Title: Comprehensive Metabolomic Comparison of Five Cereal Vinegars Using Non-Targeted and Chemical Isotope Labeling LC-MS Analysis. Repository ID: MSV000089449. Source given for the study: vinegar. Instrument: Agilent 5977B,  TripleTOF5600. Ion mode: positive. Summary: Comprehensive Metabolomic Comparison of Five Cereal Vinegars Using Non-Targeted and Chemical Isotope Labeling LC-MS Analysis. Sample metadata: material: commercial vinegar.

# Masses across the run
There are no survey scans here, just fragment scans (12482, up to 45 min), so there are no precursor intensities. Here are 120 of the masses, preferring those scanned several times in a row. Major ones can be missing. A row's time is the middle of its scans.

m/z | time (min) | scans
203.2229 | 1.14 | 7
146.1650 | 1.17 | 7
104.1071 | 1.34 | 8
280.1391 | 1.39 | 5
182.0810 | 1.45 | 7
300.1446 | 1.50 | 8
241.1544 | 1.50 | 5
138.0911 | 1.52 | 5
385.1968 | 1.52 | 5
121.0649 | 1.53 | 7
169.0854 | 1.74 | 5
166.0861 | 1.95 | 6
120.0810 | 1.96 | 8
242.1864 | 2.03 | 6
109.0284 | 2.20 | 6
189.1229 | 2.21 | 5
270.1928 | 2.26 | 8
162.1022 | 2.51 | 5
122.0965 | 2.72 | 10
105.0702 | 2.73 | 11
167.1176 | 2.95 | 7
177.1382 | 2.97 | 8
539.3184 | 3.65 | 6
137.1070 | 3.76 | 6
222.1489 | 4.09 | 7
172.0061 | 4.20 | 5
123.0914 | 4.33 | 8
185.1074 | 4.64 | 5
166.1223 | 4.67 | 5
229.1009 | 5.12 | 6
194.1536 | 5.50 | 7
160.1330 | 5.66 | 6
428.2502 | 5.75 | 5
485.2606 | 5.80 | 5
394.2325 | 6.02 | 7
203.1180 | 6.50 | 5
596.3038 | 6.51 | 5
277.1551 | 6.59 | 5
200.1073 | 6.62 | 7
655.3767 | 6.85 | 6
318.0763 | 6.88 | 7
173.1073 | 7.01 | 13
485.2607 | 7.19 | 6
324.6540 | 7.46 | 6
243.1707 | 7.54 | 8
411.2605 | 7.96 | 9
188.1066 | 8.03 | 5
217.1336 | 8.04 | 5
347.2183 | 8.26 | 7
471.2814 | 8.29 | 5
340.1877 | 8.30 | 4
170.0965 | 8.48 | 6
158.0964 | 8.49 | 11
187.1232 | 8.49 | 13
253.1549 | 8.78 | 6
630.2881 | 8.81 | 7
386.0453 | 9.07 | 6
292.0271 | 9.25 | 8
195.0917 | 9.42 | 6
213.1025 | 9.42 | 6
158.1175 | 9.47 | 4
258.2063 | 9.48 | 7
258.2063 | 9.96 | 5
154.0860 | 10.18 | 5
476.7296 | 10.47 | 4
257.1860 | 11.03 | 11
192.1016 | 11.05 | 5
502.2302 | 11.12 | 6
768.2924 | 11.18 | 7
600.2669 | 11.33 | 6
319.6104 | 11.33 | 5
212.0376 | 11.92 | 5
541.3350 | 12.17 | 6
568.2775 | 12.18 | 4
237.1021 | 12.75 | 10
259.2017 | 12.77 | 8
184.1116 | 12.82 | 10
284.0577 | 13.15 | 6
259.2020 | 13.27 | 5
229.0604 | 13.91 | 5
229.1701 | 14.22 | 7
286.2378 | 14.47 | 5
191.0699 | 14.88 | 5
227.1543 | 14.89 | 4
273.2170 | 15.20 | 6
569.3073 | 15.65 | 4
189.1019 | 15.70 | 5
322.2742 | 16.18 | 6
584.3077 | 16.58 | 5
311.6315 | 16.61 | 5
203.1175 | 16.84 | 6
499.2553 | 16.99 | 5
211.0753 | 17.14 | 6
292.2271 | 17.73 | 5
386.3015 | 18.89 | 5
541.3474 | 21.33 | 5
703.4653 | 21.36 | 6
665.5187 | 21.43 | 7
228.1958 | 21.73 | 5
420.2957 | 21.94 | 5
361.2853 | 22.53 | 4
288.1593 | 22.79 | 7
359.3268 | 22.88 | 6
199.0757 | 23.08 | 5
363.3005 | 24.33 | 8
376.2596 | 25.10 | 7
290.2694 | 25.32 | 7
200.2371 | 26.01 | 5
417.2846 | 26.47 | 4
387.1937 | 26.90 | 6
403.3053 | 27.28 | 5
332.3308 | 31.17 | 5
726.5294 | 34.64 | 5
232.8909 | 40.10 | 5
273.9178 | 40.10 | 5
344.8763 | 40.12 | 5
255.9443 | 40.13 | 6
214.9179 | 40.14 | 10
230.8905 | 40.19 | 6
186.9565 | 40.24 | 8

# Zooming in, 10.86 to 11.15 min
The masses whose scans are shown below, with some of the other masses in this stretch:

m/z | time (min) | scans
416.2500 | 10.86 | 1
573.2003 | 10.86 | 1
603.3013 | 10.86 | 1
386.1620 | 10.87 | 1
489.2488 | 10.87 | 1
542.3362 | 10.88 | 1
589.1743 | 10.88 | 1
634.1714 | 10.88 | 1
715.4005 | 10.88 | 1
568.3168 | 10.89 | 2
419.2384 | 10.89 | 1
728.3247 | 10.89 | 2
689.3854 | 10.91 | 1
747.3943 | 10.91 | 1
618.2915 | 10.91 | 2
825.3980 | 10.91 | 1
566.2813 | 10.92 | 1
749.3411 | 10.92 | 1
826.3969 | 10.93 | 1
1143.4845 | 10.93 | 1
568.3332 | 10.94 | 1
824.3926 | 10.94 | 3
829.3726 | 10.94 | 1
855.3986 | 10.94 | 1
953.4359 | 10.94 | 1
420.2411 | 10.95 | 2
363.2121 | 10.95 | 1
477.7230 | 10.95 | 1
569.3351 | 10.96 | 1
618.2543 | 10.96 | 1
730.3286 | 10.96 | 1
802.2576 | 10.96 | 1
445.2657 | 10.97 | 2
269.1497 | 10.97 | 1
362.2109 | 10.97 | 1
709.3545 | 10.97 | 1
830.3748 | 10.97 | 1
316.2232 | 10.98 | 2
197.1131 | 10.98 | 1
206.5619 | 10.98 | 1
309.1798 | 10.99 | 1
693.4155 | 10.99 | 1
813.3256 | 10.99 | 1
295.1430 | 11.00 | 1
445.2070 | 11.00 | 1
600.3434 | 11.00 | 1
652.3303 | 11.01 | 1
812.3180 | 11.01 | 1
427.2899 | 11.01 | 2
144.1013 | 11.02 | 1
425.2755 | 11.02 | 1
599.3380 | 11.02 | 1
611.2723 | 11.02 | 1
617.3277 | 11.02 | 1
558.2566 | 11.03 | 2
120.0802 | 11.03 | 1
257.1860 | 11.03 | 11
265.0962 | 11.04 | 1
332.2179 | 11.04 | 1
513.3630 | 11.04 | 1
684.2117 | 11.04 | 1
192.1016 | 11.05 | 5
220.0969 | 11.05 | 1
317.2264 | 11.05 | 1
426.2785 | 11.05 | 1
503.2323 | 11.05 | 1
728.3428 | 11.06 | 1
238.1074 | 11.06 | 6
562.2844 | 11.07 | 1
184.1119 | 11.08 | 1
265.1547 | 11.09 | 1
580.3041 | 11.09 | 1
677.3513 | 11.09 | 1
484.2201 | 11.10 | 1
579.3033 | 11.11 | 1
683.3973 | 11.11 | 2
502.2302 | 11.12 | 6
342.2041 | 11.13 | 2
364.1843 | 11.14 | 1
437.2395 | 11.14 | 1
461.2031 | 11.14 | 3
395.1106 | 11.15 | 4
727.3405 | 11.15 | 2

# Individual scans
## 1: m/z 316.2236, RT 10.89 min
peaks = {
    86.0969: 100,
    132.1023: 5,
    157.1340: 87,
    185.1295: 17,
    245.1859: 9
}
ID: C15H30N3O4+; most likely C15H29N3O4 as [M+H]+. No structure assigned. (p = 0.99).
Peak formulas, by exact mass: 86.0969: C5H12N+; 132.1023: C6H14NO2+; 157.1340: C8H17N2O+; 185.1295: C9H17N2O2+; 245.1859: C12H25N2O3+
Candidates for C15H29N3O4 [M+H]+, with the chance of each: Ala-Ile-Ile, CCC(C)C(NC(=O)C(NC(=O)C(C)N)C(C)CC)C(=O)O (8%); Ala-Ile-Leu, CCC(C)C(NC(=O)C(C)N)C(=O)NC(CC(C)C)C(=O)O (6%); Ala-Leu-Ile, CCC(C)C(NC(=O)C(CC(C)C)NC(=O)C(C)N)C(=O)O (5%); Ala-Leu-Leu, CC(C)CC(NC(=O)C(CC(C)C)NC(=O)C(C)N)C(=O)O (3%); other (78%)

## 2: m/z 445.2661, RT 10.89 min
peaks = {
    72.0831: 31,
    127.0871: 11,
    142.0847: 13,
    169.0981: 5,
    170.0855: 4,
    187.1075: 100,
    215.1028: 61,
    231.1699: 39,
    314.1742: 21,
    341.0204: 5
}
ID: C20H37N4O7+; most likely C20H36N4O7 as [M+H]+. No structure assigned. (p = 0.98). Class: Polypeptides.
Peak formulas, by exact mass: 127.0871: C6H11N2O+; 169.0981: C8H13N2O2+; 187.1075: C8H15N2O3+; 215.1028: C9H15N2O4+; 231.1699: C11H23N2O3+

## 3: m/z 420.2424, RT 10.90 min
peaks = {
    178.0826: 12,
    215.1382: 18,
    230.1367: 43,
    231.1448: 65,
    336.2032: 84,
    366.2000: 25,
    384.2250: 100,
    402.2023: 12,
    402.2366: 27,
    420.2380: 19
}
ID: C19H35N2O8+; most likely C19H34N2O8 as [M+H]+. No structure assigned. (p = 0.72) Class: Carboxylic acids and derivatives. The selected precursor is its M+1 isotope peak.

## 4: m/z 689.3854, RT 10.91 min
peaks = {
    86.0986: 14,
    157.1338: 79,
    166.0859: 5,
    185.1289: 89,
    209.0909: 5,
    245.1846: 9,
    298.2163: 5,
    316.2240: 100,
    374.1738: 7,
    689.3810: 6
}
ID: Tentative formulas, best first: C33H57N2O13+, score 0.15. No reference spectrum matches.

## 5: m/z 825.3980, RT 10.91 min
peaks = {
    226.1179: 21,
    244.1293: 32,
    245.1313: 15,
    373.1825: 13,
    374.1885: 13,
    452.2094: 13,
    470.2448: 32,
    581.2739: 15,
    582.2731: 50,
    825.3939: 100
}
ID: No confident formula. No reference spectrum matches.

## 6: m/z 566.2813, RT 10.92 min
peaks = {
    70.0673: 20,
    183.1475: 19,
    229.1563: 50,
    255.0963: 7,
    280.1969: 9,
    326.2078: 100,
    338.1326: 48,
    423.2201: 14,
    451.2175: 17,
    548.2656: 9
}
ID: C26H40N5O9+; most likely C26H39N5O9 as [M+H]+. No structure assigned. (p = 0.90). Class: Polypeptides.
Peak formulas, by exact mass: 229.1563: C11H21N2O3+; 280.1969: C10H26N5O4+; 326.2078: C16H28N3O4+; 338.1326: C10H20N5O8+; 451.2175: C21H31N4O7+

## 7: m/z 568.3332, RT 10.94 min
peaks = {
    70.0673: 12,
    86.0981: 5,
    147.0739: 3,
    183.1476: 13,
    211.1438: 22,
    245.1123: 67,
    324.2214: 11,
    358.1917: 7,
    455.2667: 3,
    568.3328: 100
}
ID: C27H46N5O8+; most likely C27H45N5O8 as [M+H]+. No structure assigned. (p = 0.94).
Peak formulas, by exact mass: 211.1438: C11H19N2O2+; 324.2214: C21H28N2O+•; 358.1917: C11H28N5O8+; 568.3328: C27H46N5O8+ (precursor)

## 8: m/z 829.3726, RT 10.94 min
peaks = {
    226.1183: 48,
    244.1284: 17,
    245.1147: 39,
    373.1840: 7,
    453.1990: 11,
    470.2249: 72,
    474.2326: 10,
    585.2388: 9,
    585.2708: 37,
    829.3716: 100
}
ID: Ion formula probably C41H54N6NaO11+. (p = 0.57)

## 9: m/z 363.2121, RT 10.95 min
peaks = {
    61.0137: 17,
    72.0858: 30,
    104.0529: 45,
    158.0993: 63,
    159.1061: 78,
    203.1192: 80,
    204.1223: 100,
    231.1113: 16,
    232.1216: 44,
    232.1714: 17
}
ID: Ion formula probably C16H32N3O4S+. The selected precursor is its M+1 isotope peak.

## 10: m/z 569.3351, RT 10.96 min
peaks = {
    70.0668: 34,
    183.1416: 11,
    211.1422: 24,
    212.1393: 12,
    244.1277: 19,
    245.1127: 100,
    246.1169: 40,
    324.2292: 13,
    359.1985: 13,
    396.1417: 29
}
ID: C27H46N5O8+; most likely C27H45N5O8 as [M+H]+. No structure assigned. The selected precursor is its M+1 isotope peak. (p = 0.77)

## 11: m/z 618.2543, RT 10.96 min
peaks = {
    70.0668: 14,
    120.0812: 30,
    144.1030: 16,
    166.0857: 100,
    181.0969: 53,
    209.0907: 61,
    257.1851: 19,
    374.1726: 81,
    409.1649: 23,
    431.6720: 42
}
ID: By mass alone: 144.1030 C7H14NO2+, 120.0812 C8H10N+. Often a marker: 120.0812 (phenylalanine immonium); isomers are possible. No confident formula. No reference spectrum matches.

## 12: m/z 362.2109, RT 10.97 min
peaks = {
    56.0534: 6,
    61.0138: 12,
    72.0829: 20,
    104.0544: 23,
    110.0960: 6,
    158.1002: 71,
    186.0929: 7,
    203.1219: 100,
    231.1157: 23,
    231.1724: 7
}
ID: C16H32N3O4S+; most likely C16H31N3O4S as [M+H]+. No structure assigned. (p = 0.99).
Peak formulas, by exact mass: 110.0960: C7H12N+; 158.1002: C8H16NS+; 186.0929: C12H12NO+; 203.1219: C9H19N2OS+; 231.1157: C10H19N2O2S+; 231.1724: C11H23N2O3+

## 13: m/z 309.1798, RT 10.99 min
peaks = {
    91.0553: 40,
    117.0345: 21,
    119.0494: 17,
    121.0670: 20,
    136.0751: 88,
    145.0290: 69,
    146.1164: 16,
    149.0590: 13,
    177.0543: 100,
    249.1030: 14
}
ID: Ion formula C16H25N2O4+; adduct and structure open. Possibly formed in the source. (p = 0.96).
Peak formulas, by exact mass: 91.0553: C7H7+; 117.0345: C8H5O+; 119.0494: C8H7O+; 136.0751: C8H10NO+; 145.0290: C9H5O2+; 177.0543: C10H9O3+

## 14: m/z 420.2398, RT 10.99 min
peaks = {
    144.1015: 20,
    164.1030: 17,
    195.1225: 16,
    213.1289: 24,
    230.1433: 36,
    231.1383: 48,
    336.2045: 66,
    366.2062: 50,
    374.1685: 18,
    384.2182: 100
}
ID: Ion formula probably C23H34NO6+. (p = 0.57).
Peak formulas, by exact mass: 144.1015: C7H14NO2+; 195.1225: C8H19O5+; 213.1289: C15H17O+; 231.1383: C15H19O2+; 366.2062: C23H28NO3+; 384.2182: C23H30NO4+
Candidates for C23H33NO6 [M+H]+, with the chance of each: CC12CCC3C(CCC4(O)CC(O)CCC34C=NO)C1(O)CCC2C1=CC(=O)OC1 (29%); Strophanthidin oxime, CC12CCC3C(CCC4(O)CC(O)CCC34C=NO)C1(O)CCC2C1=COC(=O)C1 (13%); other (58%)

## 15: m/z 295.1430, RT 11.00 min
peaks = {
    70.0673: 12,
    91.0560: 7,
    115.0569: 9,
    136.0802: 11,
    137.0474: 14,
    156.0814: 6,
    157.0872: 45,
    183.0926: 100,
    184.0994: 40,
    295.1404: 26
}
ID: Ion formula probably C18H19N2O2+. (p = 0.57).
Peak formulas, by exact mass: 137.0474: C7H7NO2+•; 156.0814: C11H10N+; 183.0926: C12H11N2+; 184.0994: C12H12N2+•

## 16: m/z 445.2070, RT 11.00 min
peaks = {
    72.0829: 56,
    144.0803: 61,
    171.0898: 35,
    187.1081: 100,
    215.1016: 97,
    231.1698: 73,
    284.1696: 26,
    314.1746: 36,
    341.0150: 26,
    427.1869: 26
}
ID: No confident formula. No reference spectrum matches.

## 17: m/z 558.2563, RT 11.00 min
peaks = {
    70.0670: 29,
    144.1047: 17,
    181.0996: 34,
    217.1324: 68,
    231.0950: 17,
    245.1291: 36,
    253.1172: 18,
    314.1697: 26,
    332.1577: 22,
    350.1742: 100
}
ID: C27H36N5O8+; most likely C27H35N5O8 as [M+H]+. No structure assigned. (p = 0.89). Class: Polypeptides. A better scan would help confirm this.
Peak formulas, by exact mass: 231.0950: C4H15N4O7+; 245.1291: C14H17N2O2+; 332.1577: C12H22N5O6+

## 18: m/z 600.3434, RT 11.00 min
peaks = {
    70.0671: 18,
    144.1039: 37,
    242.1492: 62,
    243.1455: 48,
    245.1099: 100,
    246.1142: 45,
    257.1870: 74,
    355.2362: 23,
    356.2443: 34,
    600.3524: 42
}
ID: C27H47N6O9+; most likely C27H46N6O9 as [M+H]+. No structure assigned. The selected precursor is its M+1 isotope peak. (p = 0.89)

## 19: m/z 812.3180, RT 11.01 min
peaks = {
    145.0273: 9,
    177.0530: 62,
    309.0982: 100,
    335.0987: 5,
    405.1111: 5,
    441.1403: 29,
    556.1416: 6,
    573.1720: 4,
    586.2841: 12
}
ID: Ion formula probably C34H54NO21+. (p = 0.57).
Peak formulas, by exact mass: 309.0982: C15H17O7+; 335.0987: C13H19O10+; 405.1111: C27H17O4+; 441.1403: C20H25O11+

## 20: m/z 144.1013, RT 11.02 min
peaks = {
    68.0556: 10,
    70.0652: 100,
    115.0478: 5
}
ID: Ion formula C7H14NO2+; adduct and structure open. (p = 0.97).
Peak formulas, by exact mass: 70.0652: C4H8N+

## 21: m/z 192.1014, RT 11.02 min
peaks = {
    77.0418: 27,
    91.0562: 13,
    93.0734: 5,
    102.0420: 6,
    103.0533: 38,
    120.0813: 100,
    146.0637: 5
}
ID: Ion formula C11H14NO2+; adduct and structure open. A better scan would help confirm this. (p = 0.93).
Peak formulas, by exact mass: 120.0813: C8H10N+

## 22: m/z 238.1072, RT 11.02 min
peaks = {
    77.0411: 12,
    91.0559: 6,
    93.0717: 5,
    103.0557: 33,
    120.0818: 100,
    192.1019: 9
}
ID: C12H16NO4+; most likely C12H15NO4 as [M+H]+. No structure assigned. (p = 0.92). Class: Carboxylic acids and derivatives. A better scan would help confirm this.
Peak formulas, by exact mass: 120.0818: C8H10N+; 192.1019: C11H14NO2+
Candidates for C12H15NO4 [M+H]+, with the chance of each: N-lactoyl-phenylalanine, CC(O)C(=O)NC(Cc1ccccc1)C(=O)O (6%); 2-[(2S)-2-amino-3-phenylpropanoyl]oxypropanoic acid, CC(OC(=O)C(N)Cc1ccccc1)C(=O)O (4%); other (90%)

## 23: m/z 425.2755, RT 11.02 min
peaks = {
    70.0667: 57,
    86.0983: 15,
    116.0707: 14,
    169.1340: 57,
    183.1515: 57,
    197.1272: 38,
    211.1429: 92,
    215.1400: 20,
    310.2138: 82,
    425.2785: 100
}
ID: By mass alone: 116.0707 C5H10NO2+. No confident formula. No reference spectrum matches.

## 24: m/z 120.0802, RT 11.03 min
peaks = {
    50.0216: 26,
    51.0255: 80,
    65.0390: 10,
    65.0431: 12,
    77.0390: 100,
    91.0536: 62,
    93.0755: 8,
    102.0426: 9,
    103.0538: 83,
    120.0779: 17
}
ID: Ion formula C8H10N+; adduct and structure open. (p = 1.00). Class: Benzene and substituted derivatives.
Peak formulas, by exact mass: 65.0390: C5H5+; 77.0390: C6H5+; 91.0536: C7H7+; 103.0538: C8H7+

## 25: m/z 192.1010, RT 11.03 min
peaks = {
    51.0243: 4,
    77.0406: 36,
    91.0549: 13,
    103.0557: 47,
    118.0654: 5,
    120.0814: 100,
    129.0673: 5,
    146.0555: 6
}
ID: Ion formula C11H14NO2+; adduct and structure open. A better scan would help confirm this. (p = 0.91).
Peak formulas, by exact mass: 91.0549: C7H7+; 118.0654: C8H8N+; 120.0814: C8H10N+

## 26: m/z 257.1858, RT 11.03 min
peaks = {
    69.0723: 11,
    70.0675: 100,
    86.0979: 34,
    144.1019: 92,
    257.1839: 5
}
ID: C13H25N2O3+; most likely C13H24N2O3 as [M+H]+. No structure assigned. Much of the strong signal is not assigned to this ion.

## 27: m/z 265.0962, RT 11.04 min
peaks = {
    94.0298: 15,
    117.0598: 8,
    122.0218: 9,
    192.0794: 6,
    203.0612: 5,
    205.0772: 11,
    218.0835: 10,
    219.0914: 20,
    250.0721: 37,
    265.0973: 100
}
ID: Ion formula probably C16H13N2O2+. A better scan would help confirm this.

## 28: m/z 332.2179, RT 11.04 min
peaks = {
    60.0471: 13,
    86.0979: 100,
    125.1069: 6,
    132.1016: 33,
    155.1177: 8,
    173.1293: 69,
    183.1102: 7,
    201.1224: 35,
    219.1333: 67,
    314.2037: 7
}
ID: Ion formula C15H30N3O5+; adduct and structure open. (p = 1.00).
Peak formulas, by exact mass: 125.1069: C7H13N2+; 132.1016: C6H14NO2+; 155.1177: C8H15N2O+; 173.1293: C8H17N2O2+; 219.1333: C9H19N2O4+

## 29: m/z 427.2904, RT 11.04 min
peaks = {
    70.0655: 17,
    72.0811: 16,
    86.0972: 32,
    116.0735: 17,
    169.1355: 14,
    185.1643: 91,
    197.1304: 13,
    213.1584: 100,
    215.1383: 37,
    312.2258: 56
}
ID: Ion formula C21H39N4O5+; adduct and structure open. A better scan would help confirm this.

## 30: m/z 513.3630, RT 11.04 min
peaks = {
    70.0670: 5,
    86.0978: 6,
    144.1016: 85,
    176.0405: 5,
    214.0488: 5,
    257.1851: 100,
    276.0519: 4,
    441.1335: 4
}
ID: Comes out with scan 26, and together they fit one molecule, C13H24N2O3, as [M+H]+ there and [2M+H]+ here. So this ion is probably C26H49N4O6+.
Peak formulas, by exact mass: 86.0978: C5H12N+; 144.1016: C7H14NO2+; 257.1851: C13H25N2O3+

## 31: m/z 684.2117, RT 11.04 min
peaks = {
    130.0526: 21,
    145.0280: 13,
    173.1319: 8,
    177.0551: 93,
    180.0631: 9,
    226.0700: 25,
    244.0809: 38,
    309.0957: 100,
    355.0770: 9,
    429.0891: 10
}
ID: Ion formula probably C30H38NO17+. (p = 0.69).
Peak formulas, by exact mass: 145.0280: C9H5O2+; 173.1319: C13H17+; 177.0551: C10H9O3+; 244.0809: C10H14NO6+; 309.0957: C15H17O7+; 429.0891: C14H21O15+

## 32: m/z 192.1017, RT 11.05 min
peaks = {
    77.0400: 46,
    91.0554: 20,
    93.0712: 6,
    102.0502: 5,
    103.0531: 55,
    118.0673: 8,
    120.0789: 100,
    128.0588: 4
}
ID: Ion formula C11H14NO2+; adduct and structure open. A better scan would help confirm this.

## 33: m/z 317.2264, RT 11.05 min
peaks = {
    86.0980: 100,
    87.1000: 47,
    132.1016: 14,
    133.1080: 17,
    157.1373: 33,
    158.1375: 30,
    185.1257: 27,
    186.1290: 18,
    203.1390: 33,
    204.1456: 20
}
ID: Ion formula probably C15H30N3O4+. The selected precursor is its M+1 isotope peak.

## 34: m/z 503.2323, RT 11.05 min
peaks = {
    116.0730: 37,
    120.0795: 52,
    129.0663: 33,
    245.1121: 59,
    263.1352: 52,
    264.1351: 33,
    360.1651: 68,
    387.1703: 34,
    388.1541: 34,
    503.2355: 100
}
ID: C24H32N5O7+; most likely C24H31N5O7 as [M+H]+. No structure assigned. The selected precursor is its M+1 isotope peak. (p = 0.88)

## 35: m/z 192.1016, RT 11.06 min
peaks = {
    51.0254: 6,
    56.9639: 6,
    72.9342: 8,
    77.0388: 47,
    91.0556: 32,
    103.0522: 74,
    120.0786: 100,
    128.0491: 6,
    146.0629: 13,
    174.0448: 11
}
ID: Ion formula C11H14NO2+; adduct and structure open. A better scan would help confirm this. Much of the strong signal is not assigned to this ion.

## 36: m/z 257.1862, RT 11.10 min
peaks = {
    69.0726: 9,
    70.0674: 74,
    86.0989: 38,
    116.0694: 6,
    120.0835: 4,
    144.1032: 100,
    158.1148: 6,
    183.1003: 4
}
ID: Ion formula probably C13H25N2O3+. This spectrum alone may not be enough to confirm it. Much of the strong signal is not assigned to this ion.

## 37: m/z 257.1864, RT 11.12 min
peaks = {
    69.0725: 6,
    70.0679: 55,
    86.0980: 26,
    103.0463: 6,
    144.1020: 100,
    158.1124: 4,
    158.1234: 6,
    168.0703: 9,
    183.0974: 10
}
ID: Ion formula probably C13H25N2O3+. This spectrum alone may not be enough to confirm it. (p = 0.69).
Peak formulas, by exact mass: 144.1020: C7H14NO2+

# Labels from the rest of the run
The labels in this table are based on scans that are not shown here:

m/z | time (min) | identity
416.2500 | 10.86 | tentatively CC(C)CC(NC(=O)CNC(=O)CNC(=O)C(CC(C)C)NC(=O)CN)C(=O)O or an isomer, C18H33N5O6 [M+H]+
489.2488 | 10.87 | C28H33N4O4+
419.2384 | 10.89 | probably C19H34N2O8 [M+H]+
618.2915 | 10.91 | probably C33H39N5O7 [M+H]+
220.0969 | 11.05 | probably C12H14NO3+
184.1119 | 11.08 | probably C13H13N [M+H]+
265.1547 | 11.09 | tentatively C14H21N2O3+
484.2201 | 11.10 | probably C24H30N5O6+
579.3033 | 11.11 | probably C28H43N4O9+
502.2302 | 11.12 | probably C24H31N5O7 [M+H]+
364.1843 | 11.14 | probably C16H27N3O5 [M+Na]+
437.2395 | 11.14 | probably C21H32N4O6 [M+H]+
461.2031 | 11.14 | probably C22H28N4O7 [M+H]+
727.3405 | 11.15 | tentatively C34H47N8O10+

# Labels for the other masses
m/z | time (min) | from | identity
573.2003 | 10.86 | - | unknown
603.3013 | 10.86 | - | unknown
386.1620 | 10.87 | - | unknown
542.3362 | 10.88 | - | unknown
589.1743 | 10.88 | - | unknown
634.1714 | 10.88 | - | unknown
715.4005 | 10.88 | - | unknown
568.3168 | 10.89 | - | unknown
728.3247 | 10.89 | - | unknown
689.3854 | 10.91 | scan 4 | unknown
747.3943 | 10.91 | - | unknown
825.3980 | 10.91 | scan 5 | unknown
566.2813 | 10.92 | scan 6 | probably C26H39N5O9 [M+H]+
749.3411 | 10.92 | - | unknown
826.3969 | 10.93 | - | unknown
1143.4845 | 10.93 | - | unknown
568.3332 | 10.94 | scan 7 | probably C27H45N5O8 [M+H]+
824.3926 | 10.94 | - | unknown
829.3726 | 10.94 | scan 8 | tentatively C41H54N6NaO11+
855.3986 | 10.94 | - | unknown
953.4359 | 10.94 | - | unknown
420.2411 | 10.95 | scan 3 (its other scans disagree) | perhaps an isotope peak of C19H35N2O8+
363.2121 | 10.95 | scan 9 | perhaps an isotope peak of C16H32N3O4S+
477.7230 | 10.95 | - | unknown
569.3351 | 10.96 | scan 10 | perhaps an isotope peak of C27H46N5O8+
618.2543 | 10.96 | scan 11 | unknown
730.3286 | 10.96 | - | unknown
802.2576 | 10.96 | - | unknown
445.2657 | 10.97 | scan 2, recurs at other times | probably C20H36N4O7 [M+H]+ (perhaps background, or a peak's tail)
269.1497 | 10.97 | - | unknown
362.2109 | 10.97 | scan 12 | probably C16H31N3O4S [M+H]+
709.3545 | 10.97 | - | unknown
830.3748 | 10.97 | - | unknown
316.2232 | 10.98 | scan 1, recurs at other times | probably C15H29N3O4 [M+H]+ (perhaps background, or a peak's tail)
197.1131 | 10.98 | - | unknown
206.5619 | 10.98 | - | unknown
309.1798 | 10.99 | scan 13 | C16H25N2O4+
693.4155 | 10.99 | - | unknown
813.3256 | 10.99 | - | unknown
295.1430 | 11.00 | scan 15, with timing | tentatively C18H19N2O2+, though it may just be [M+K]+ of the molecule that gives 257.1860 (C13H24N2O3)
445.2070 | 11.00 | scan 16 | unknown
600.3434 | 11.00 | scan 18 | perhaps an isotope peak of C27H47N6O9+
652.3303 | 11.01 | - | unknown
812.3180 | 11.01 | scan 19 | tentatively C34H54NO21+
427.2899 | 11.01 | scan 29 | probably C21H39N4O5+
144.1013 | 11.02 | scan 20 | C7H14NO2+
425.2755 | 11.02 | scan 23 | unknown
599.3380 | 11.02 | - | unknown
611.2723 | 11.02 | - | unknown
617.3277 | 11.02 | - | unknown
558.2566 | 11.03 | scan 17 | probably C27H35N5O8 [M+H]+
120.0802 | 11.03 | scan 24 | C8H10N+
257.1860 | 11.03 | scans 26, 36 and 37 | probably C13H24N2O3 [M+H]+ (the spectrum may be mixed)
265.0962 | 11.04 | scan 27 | tentatively C16H13N2O2+
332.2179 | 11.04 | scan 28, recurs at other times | C15H30N3O5+ (perhaps background, or a peak's tail)
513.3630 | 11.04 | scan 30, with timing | probably [2M+H]+ of the molecule that gives 257.1860 (C13H24N2O3)
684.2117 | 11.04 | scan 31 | tentatively C30H38NO17+
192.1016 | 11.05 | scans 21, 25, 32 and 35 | probably C11H14NO2+
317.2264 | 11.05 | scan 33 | perhaps an isotope peak of C15H30N3O4+
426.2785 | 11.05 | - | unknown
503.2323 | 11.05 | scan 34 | perhaps an isotope peak of C24H32N5O7+
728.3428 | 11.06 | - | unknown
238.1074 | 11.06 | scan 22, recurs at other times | probably C12H15NO4 [M+H]+ (perhaps background, or a peak's tail)
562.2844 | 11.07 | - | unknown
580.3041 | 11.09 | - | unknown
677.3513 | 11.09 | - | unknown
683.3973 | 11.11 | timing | probably [2M+H]+ of the molecule that gives 364.1843 (C16H27N3O5)
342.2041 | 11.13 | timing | probably [M+H]+ of the molecule that gives 364.1843 (C16H27N3O5)
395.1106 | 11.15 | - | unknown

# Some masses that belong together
- At 11.03 min, 2 masses probably come from one molecule, C13H24N2O3: 257.1860 [M+H]+ and 513.3630 [2M+H]+.
- At 11.14 min, 3 masses probably come from one molecule, C16H27N3O5: 364.1843 [M+Na]+, 342.2041 [M+H]+ and 683.3973 [2M+H]+.